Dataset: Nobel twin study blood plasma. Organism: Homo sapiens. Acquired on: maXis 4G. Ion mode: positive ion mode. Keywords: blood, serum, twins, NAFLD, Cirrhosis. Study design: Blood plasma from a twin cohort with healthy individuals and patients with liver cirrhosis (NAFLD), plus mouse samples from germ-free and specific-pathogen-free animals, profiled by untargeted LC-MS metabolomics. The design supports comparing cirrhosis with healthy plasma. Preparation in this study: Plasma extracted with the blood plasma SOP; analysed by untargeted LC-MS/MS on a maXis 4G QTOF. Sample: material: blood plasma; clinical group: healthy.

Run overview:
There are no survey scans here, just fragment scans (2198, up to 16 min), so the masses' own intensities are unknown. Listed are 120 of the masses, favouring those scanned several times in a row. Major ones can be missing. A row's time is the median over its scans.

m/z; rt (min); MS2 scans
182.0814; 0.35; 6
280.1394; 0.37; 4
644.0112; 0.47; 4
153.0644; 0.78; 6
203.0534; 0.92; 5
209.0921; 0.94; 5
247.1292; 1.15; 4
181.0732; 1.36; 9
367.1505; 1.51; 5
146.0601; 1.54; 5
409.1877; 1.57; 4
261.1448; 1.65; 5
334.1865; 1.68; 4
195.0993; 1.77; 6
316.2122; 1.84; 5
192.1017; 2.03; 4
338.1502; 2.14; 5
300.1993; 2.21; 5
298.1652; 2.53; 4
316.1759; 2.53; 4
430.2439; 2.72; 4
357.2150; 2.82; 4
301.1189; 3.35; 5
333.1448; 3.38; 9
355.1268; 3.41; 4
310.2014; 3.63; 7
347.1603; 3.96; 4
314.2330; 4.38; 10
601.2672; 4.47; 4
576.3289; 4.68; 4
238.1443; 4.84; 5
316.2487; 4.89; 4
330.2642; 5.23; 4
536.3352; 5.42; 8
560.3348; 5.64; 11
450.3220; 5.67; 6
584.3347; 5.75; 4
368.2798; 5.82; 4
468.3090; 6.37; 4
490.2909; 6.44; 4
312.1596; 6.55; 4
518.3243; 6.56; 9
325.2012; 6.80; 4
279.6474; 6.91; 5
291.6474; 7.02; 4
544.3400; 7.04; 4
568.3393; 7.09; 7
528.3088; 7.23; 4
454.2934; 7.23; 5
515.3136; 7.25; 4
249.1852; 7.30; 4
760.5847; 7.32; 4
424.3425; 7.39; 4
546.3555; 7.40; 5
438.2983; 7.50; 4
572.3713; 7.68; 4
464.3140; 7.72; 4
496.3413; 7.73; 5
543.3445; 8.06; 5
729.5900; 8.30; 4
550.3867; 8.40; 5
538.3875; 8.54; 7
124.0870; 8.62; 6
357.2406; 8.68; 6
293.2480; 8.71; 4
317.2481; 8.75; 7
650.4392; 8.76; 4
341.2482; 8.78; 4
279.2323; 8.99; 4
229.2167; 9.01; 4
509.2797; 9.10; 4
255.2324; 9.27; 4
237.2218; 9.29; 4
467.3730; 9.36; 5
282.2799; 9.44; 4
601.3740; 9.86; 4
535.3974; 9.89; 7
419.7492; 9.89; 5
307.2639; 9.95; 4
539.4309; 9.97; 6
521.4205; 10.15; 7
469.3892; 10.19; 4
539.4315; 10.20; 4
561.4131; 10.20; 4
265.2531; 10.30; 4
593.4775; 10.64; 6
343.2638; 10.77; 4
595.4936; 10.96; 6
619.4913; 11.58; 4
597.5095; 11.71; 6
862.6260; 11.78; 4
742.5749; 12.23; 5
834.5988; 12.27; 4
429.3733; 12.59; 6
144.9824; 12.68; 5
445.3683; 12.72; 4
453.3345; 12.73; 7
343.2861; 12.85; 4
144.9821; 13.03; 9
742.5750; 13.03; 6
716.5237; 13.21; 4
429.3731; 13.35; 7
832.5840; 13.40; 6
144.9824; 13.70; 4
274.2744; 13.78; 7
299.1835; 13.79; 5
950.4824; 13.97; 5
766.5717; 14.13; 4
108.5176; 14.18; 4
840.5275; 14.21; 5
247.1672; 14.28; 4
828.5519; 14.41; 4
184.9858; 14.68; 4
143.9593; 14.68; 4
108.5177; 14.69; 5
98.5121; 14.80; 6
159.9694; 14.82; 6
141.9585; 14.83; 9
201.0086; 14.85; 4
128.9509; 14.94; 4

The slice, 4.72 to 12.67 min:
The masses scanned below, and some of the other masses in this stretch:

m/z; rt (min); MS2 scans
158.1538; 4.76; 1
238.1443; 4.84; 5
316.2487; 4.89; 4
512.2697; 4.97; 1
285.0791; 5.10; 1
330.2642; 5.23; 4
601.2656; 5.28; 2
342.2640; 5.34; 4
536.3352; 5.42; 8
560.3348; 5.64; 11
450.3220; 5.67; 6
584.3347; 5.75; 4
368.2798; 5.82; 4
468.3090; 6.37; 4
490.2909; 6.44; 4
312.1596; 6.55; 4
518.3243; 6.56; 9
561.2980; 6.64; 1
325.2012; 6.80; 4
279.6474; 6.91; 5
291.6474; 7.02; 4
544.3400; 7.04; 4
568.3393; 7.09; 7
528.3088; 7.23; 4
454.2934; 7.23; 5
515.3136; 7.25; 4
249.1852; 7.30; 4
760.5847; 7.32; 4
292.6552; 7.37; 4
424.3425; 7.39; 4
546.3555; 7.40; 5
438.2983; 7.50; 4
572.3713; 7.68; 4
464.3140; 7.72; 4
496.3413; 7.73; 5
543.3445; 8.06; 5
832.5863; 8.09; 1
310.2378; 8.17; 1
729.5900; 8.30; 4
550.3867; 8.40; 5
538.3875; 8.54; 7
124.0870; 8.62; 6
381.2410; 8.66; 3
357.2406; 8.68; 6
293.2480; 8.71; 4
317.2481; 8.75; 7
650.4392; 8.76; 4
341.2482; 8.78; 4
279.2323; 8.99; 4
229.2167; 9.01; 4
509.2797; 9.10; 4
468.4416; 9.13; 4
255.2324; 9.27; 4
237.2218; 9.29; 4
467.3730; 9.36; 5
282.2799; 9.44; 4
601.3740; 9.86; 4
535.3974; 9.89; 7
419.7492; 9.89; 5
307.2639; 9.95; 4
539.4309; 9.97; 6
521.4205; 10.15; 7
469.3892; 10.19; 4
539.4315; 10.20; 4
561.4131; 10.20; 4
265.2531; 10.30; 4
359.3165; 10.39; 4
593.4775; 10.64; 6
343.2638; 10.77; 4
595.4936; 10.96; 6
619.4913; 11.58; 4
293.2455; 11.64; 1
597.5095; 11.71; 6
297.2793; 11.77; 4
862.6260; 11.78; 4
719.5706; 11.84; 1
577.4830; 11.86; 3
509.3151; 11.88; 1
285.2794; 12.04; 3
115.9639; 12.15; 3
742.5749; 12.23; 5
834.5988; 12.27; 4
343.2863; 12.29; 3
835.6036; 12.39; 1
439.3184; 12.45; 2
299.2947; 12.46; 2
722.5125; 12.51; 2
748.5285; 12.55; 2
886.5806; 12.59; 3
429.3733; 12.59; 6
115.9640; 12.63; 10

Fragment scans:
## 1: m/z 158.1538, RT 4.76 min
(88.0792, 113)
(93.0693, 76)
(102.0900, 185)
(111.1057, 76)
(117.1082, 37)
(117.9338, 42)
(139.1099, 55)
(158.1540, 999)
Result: Ion formula probably C9H20NO+. A better scan would help confirm this.

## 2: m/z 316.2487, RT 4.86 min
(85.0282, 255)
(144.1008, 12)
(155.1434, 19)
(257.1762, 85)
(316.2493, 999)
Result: Level 3: CAR 10:0 | C17H33NO4 | [M+H]+.
Annotated peaks:
  m/z 85.0282 C4H5O2+
  m/z 155.1434 C10H19O+ (C7H15NO3 lost)
  m/z 316.2493 C17H34NO4+ (precursor)

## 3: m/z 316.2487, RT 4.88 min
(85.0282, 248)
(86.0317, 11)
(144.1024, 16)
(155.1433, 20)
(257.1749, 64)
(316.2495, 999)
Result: Lipid: CAR 10:0 (C17H33NO4, [M+H]+). The spectrum gives chain length, not branching or attachment site.
Annotated peaks:
  m/z 85.0282 C4H5O2+
  m/z 144.1024 C7H14NO2+ (C10H20O2 lost)
  m/z 155.1433 C10H19O+ (C7H15NO3 lost)
  m/z 257.1749 C14H25O4+ (C3H9N lost)
  m/z 316.2495 C17H34NO4+ (precursor)

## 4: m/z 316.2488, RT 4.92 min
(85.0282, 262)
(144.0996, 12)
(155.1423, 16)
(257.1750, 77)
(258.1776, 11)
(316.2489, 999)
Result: Composition C17H34NO4+; not identified further. Confidence 1.00. Class: Fatty Acyls.
Annotated peaks:
  m/z 85.0282 C4H5O2+
  m/z 155.1423 C10H19O+ (C7H15NO3 lost)
  m/z 257.1750 C14H25O4+ (C3H9N lost)
  m/z 316.2489 C17H34NO4+ (precursor)

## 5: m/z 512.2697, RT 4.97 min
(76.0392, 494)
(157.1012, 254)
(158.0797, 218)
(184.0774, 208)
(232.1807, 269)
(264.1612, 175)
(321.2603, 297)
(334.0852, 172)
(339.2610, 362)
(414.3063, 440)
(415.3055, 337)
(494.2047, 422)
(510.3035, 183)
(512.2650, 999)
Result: Ion formula probably C26H42NO7S+. A better scan would help confirm this.

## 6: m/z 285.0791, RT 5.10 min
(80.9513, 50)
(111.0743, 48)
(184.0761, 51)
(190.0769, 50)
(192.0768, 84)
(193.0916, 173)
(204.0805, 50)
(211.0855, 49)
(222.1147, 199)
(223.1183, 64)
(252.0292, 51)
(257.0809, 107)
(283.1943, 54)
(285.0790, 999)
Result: Likely formula C16H13ClN2O ([M+H]+, ion C16H14ClN2O+).

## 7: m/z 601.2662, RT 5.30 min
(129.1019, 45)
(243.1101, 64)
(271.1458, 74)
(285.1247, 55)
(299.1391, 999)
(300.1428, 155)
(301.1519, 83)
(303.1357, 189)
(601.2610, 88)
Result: Composition C33H37N4O7+; not identified further. Confidence 0.95. Class: Tetrapyrroles and derivatives.
Annotated peaks:
  m/z 129.1019 C6H13N2O+
  m/z 299.1391 C17H19N2O3+
  m/z 303.1357 C19H17N3O+•
  m/z 601.2610 C33H37N4O7+ (precursor)

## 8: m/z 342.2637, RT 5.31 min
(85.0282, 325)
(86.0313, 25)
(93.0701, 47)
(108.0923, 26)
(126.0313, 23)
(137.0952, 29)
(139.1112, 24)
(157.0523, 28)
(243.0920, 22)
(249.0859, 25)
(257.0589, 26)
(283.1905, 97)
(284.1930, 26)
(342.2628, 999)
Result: Composition C19H36NO4+; not identified further. Confidence 0.99. Class: Fatty Acyls.
Annotated peaks:
  m/z 85.0282 C4H5O2+
  m/z 93.0701 C7H9+
  m/z 137.0952 C9H13O+
  m/z 139.1112 C9H15O+
  m/z 283.1905 C16H27O4+ (C3H9N lost)
  m/z 342.2628 C19H36NO4+ (precursor)

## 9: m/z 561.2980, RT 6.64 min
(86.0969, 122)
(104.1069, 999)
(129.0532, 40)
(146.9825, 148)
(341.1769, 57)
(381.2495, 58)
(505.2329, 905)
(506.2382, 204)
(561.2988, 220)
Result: Low-mass fragments fit 104.1069 C5H14NO+, 86.0969 C5H12N+.

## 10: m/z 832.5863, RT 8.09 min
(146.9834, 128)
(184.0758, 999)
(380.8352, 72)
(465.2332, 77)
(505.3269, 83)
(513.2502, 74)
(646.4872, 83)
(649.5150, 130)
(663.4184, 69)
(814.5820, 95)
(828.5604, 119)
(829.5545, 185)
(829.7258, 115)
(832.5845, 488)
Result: Likely formula C48H82NO8P ([M+H]+, ion C48H83NO8P+). Confidence 0.78. Class: Glycerophospholipids.
Annotated peaks:
  m/z 146.9834 C4H4O4P+
  m/z 184.0758 C12H10NO+
  m/z 505.3269 C26H50O7P+
  m/z 649.5150 C36H74O7P+ (C12H9NO lost)
  m/z 832.5845 C48H83NO8P+ (precursor)

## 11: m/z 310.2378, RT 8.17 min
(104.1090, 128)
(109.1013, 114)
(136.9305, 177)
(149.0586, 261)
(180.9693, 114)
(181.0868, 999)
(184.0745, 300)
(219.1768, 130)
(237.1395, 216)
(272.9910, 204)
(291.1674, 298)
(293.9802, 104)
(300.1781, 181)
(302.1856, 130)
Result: Low-mass fragments fit 109.1013 C8H13+.

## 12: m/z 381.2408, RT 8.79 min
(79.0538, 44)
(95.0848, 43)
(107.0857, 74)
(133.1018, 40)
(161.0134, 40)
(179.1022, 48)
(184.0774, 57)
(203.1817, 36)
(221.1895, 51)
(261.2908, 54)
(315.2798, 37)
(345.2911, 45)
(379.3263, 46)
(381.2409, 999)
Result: Low-mass fragments fit 107.0857 C8H11+, 79.0538 C6H7+.

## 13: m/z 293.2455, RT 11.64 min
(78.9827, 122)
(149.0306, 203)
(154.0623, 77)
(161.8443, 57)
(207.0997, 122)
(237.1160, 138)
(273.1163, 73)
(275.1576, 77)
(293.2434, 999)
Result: Composition C17H34NaO2+; not identified further. Another ion of the same compound would help confirm this.

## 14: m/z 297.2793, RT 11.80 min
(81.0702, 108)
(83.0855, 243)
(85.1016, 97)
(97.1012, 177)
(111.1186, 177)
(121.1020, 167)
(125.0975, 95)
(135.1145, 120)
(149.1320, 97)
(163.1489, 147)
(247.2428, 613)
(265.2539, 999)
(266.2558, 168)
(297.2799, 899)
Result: Composition C19H37O2+; not identified further. A better scan would help confirm this.

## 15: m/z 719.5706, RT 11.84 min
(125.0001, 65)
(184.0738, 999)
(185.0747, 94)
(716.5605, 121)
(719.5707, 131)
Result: Likely formula C39H79N2O7P ([M+H]+, ion C39H80N2O7P+). Confidence 0.90.
Annotated peaks:
  m/z 125.0001 C2H6O4P+
  m/z 184.0738 C5H15NO4P+
  m/z 719.5707 C39H80N2O7P+ (precursor)

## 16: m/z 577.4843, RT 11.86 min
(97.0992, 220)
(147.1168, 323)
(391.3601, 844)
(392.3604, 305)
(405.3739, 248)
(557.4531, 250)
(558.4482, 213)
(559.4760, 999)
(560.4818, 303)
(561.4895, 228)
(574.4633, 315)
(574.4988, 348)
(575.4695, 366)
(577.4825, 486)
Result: Composition C36H65O5+; not identified further. A better scan would help confirm this.

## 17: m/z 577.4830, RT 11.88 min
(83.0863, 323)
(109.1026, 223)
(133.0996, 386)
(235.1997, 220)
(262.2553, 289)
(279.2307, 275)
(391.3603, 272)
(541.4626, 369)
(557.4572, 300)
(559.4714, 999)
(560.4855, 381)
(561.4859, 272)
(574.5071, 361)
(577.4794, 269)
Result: Ion formula probably C36H65O5+.

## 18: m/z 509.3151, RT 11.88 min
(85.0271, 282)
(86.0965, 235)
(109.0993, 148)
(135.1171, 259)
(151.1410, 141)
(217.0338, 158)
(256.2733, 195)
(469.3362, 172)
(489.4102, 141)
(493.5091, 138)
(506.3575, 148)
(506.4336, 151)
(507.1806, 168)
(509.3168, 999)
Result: Low-mass fragments fit 135.1171 C10H15+, 86.0965 C5H12N+.

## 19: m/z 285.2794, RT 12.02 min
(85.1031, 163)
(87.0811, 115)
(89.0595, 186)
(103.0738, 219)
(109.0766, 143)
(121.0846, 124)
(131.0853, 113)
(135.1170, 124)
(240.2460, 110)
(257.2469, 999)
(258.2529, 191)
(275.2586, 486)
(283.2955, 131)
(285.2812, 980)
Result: Mass differences fit C2H4 to 257.2469. Low-mass fragments fit 89.0595 C4H9O2+.

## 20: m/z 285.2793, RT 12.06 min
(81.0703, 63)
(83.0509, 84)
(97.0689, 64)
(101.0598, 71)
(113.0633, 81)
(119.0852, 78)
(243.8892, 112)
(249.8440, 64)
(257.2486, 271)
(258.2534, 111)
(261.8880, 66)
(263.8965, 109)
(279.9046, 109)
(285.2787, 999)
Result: Ion formula probably C18H37O2+.

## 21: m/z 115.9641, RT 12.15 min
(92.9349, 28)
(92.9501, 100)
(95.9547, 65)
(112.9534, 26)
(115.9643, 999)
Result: Reads as inorganic or metal-containing ion. Confidence 0.65.

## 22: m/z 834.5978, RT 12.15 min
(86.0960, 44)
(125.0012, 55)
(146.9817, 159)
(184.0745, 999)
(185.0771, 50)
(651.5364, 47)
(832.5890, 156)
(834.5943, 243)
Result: Ion formula probably C48H85NO8P+. A better scan would help confirm this.

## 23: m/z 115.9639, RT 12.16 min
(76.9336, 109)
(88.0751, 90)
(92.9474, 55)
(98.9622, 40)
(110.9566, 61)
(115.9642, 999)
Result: Reads as inorganic or metal-containing ion. Confidence 0.80.

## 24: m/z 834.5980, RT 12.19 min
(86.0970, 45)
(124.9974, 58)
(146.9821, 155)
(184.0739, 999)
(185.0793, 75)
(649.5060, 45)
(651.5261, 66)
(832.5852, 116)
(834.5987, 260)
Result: Likely the lipid PC 40:6 (C48H84NO8P, [M+H]+). A better scan would help confirm this. Confidence 0.79.
Annotated peaks:
  m/z 86.0970 C5H12N+
  m/z 184.0739 C5H15NO4P+
  m/z 834.5987 C48H85NO8P+ (precursor)

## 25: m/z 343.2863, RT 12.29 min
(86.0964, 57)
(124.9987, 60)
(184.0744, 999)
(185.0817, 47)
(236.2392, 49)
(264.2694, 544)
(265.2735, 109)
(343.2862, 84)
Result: Formula candidates: C21H35N4+ 0.35. Low-mass fragments fit 86.0964 C5H12N+.

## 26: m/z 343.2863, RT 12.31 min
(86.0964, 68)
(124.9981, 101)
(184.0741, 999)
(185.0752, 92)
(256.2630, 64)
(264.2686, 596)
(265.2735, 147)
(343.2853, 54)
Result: Formula candidates: C21H35N4+ 0.13. Low-mass fragments fit 86.0964 C5H12N+.

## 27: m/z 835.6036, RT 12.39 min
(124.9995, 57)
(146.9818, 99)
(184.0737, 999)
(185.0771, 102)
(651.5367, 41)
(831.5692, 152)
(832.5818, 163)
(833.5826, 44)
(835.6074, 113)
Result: Likely the lipid PC 40:6 (C48H84NO8P, [M+H]+). The selected precursor is its M+1 isotope peak. Confidence 0.76.

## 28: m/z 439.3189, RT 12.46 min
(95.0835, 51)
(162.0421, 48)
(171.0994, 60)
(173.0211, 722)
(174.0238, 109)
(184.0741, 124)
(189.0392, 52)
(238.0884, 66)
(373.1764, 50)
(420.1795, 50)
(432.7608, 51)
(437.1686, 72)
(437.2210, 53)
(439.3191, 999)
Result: Ion formula probably C27H44NaO3+. Confidence 0.66.
Ranked candidates for C27H44O3 [M+Na]+:
  Calcitriol, C=C1C(=CC=C2CCCC3(C)C2CCC3C(C)CCCC(C)(C)O)CC(O)CC1O (0.34)
  Secalciferol, C=C1CCC(O)CC1=CC=C1CCCC2(C)C1CCC2C(C)CCC(O)C(C)(C)O (0.14)
  Tacalcitol, C=C1C(=CC=C2CCCC3(C)C2CCC3C(C)CCC(O)C(C)C)CC(O)CC1O (0.04)
  something else (0.48)
Annotated peaks:
  m/z 171.0994 C7H16NaO3+
  m/z 173.0211 C8H6NaO3+
  m/z 439.3191 C27H44NaO3+ (precursor)

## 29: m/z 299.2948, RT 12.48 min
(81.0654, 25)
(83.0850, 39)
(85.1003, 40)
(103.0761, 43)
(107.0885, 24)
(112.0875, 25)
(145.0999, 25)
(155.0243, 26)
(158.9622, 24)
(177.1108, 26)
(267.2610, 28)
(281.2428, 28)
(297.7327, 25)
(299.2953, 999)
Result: Composition C19H39O2+; not identified further.

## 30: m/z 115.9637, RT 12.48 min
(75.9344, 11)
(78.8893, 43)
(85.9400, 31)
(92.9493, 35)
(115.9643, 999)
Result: Reads as inorganic or metal-containing ion. Confidence 0.65.

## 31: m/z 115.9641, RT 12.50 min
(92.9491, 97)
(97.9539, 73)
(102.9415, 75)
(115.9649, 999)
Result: Reads as inorganic or metal-containing ion. A better scan would help confirm this. Confidence 0.78.

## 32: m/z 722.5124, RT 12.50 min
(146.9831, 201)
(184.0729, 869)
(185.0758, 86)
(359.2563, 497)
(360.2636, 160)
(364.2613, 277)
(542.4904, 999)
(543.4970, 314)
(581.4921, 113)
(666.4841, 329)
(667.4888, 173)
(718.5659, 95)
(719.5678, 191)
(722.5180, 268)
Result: Composition C41H73NO7P+; not identified further.

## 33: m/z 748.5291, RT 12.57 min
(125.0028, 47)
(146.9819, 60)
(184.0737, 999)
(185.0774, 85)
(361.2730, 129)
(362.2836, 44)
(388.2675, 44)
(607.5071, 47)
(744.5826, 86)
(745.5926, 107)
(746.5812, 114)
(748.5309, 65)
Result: Likely formula C43H74NO7P ([M+H]+, ion C43H75NO7P+). Confidence 0.84. Class: Glycerophospholipids.
Annotated peaks:
  m/z 184.0737 C5H15NO4P+
  m/z 361.2730 C23H37O3+
  m/z 362.2836 C26H36N+
  m/z 748.5309 C43H75NO7P+ (precursor)

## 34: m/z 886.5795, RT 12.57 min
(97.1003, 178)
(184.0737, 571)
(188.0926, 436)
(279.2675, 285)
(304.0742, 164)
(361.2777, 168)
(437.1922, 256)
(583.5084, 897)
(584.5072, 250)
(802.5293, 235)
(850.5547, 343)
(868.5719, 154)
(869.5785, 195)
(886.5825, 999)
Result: Ion formula probably C47H85NO12P+. Another ion of the same compound would help confirm this. Confidence 0.50.
Annotated peaks:
  m/z 97.1003 C7H13+
  m/z 184.0737 C5H15NO4P+
  m/z 188.0926 C8H14NO4+
  m/z 279.2675 C19H35O+
  m/z 304.0742 C15H15NO4P+
  m/z 361.2777 C26H35N+•
  m/z 437.1922 C19H34O9P+
  m/z 583.5084 C39H67O3+
  m/z 868.5719 C47H83NO11P+ (H2O lost)
  m/z 869.5785 C47H84NO11P+•
  m/z 886.5825 C47H85NO12P+ (precursor)

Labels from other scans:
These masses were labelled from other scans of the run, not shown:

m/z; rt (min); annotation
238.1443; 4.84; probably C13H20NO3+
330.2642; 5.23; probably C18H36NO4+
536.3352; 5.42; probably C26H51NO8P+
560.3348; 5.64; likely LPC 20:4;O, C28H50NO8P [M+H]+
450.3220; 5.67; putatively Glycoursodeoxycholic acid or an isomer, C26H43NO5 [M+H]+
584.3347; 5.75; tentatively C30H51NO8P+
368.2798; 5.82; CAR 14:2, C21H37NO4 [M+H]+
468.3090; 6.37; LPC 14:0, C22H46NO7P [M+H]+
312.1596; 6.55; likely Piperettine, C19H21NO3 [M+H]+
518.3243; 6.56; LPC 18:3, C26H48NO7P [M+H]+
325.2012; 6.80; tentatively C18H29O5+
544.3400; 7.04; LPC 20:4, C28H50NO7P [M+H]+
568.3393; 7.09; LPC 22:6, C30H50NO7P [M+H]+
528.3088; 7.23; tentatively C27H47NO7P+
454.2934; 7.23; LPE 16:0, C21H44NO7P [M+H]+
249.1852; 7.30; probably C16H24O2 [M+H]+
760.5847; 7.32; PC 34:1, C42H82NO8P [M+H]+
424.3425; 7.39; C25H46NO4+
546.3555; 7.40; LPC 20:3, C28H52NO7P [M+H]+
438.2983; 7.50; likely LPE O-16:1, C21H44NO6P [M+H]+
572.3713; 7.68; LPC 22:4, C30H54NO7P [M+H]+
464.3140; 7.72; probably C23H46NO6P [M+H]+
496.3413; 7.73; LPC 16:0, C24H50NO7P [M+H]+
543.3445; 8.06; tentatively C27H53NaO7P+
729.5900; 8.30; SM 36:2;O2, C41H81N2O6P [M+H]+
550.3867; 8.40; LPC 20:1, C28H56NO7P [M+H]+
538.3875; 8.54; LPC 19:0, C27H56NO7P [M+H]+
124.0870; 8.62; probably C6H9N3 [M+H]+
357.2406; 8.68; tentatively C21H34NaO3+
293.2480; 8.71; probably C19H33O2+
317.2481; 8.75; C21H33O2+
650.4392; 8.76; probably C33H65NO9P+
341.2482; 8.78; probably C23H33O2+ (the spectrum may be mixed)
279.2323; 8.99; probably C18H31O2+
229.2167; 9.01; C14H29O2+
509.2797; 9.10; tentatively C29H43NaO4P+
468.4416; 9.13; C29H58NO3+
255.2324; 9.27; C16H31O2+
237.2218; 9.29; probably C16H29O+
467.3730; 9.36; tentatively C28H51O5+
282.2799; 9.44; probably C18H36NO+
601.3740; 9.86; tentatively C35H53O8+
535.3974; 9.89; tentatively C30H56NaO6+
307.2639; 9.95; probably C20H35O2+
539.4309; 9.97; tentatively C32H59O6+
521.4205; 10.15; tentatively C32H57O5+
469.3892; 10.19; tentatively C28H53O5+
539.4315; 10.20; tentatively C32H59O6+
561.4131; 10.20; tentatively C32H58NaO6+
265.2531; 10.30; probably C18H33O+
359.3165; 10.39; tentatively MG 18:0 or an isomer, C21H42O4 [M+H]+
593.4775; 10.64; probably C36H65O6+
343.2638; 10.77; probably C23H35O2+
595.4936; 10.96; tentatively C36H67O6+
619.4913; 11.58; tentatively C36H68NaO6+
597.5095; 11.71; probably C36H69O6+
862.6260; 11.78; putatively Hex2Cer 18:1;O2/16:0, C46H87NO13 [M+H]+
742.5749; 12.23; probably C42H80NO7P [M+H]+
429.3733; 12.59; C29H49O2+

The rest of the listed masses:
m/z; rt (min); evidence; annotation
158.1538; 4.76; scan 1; tentatively C9H20NO+
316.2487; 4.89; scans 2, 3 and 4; CAR 10:0, C17H33NO4 [M+H]+
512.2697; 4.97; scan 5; tentatively C26H42NO7S+
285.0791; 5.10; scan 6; probably C16H13ClN2O [M+H]+
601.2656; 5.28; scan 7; C33H37N4O7+
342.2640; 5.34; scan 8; C19H36NO4+
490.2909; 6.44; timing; probably [M+Na]+ of the molecule that gives 468.3090 (LPC 14:0)
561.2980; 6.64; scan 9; unlabelled
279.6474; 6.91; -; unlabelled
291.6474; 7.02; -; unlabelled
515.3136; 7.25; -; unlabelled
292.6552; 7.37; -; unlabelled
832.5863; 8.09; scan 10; probably C48H82NO8P [M+H]+
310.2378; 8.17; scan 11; unlabelled
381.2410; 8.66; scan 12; unlabelled
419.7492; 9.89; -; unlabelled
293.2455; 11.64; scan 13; probably C17H34NaO2+
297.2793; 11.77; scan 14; probably C19H37O2+
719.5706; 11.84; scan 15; probably C39H79N2O7P [M+H]+
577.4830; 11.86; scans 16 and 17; probably C36H65O5+
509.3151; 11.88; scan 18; unlabelled
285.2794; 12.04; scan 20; tentatively C18H37O2+
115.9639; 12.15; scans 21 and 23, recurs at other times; probably an inorganic or metal-containing ion (perhaps background, or a peak's tail)
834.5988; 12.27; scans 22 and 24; likely PC 40:6, C48H84NO8P [M+H]+
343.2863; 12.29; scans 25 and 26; unlabelled
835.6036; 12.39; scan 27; perhaps an isotope peak of C48H85NO8P+
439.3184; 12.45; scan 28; tentatively C27H44NaO3+
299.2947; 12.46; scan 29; probably C19H39O2+
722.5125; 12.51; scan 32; probably C41H73NO7P+
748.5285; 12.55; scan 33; probably C43H74NO7P [M+H]+
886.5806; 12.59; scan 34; tentatively C47H85NO12P+
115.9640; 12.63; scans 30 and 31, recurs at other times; probably an inorganic or metal-containing ion (perhaps background, or a peak's tail)

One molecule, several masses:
- At 6.37 min, 2 masses probably come from one molecule, LPC 14:0 (C22H46NO7P): 468.3090 [M+H]+ and 490.2909 [M+Na]+.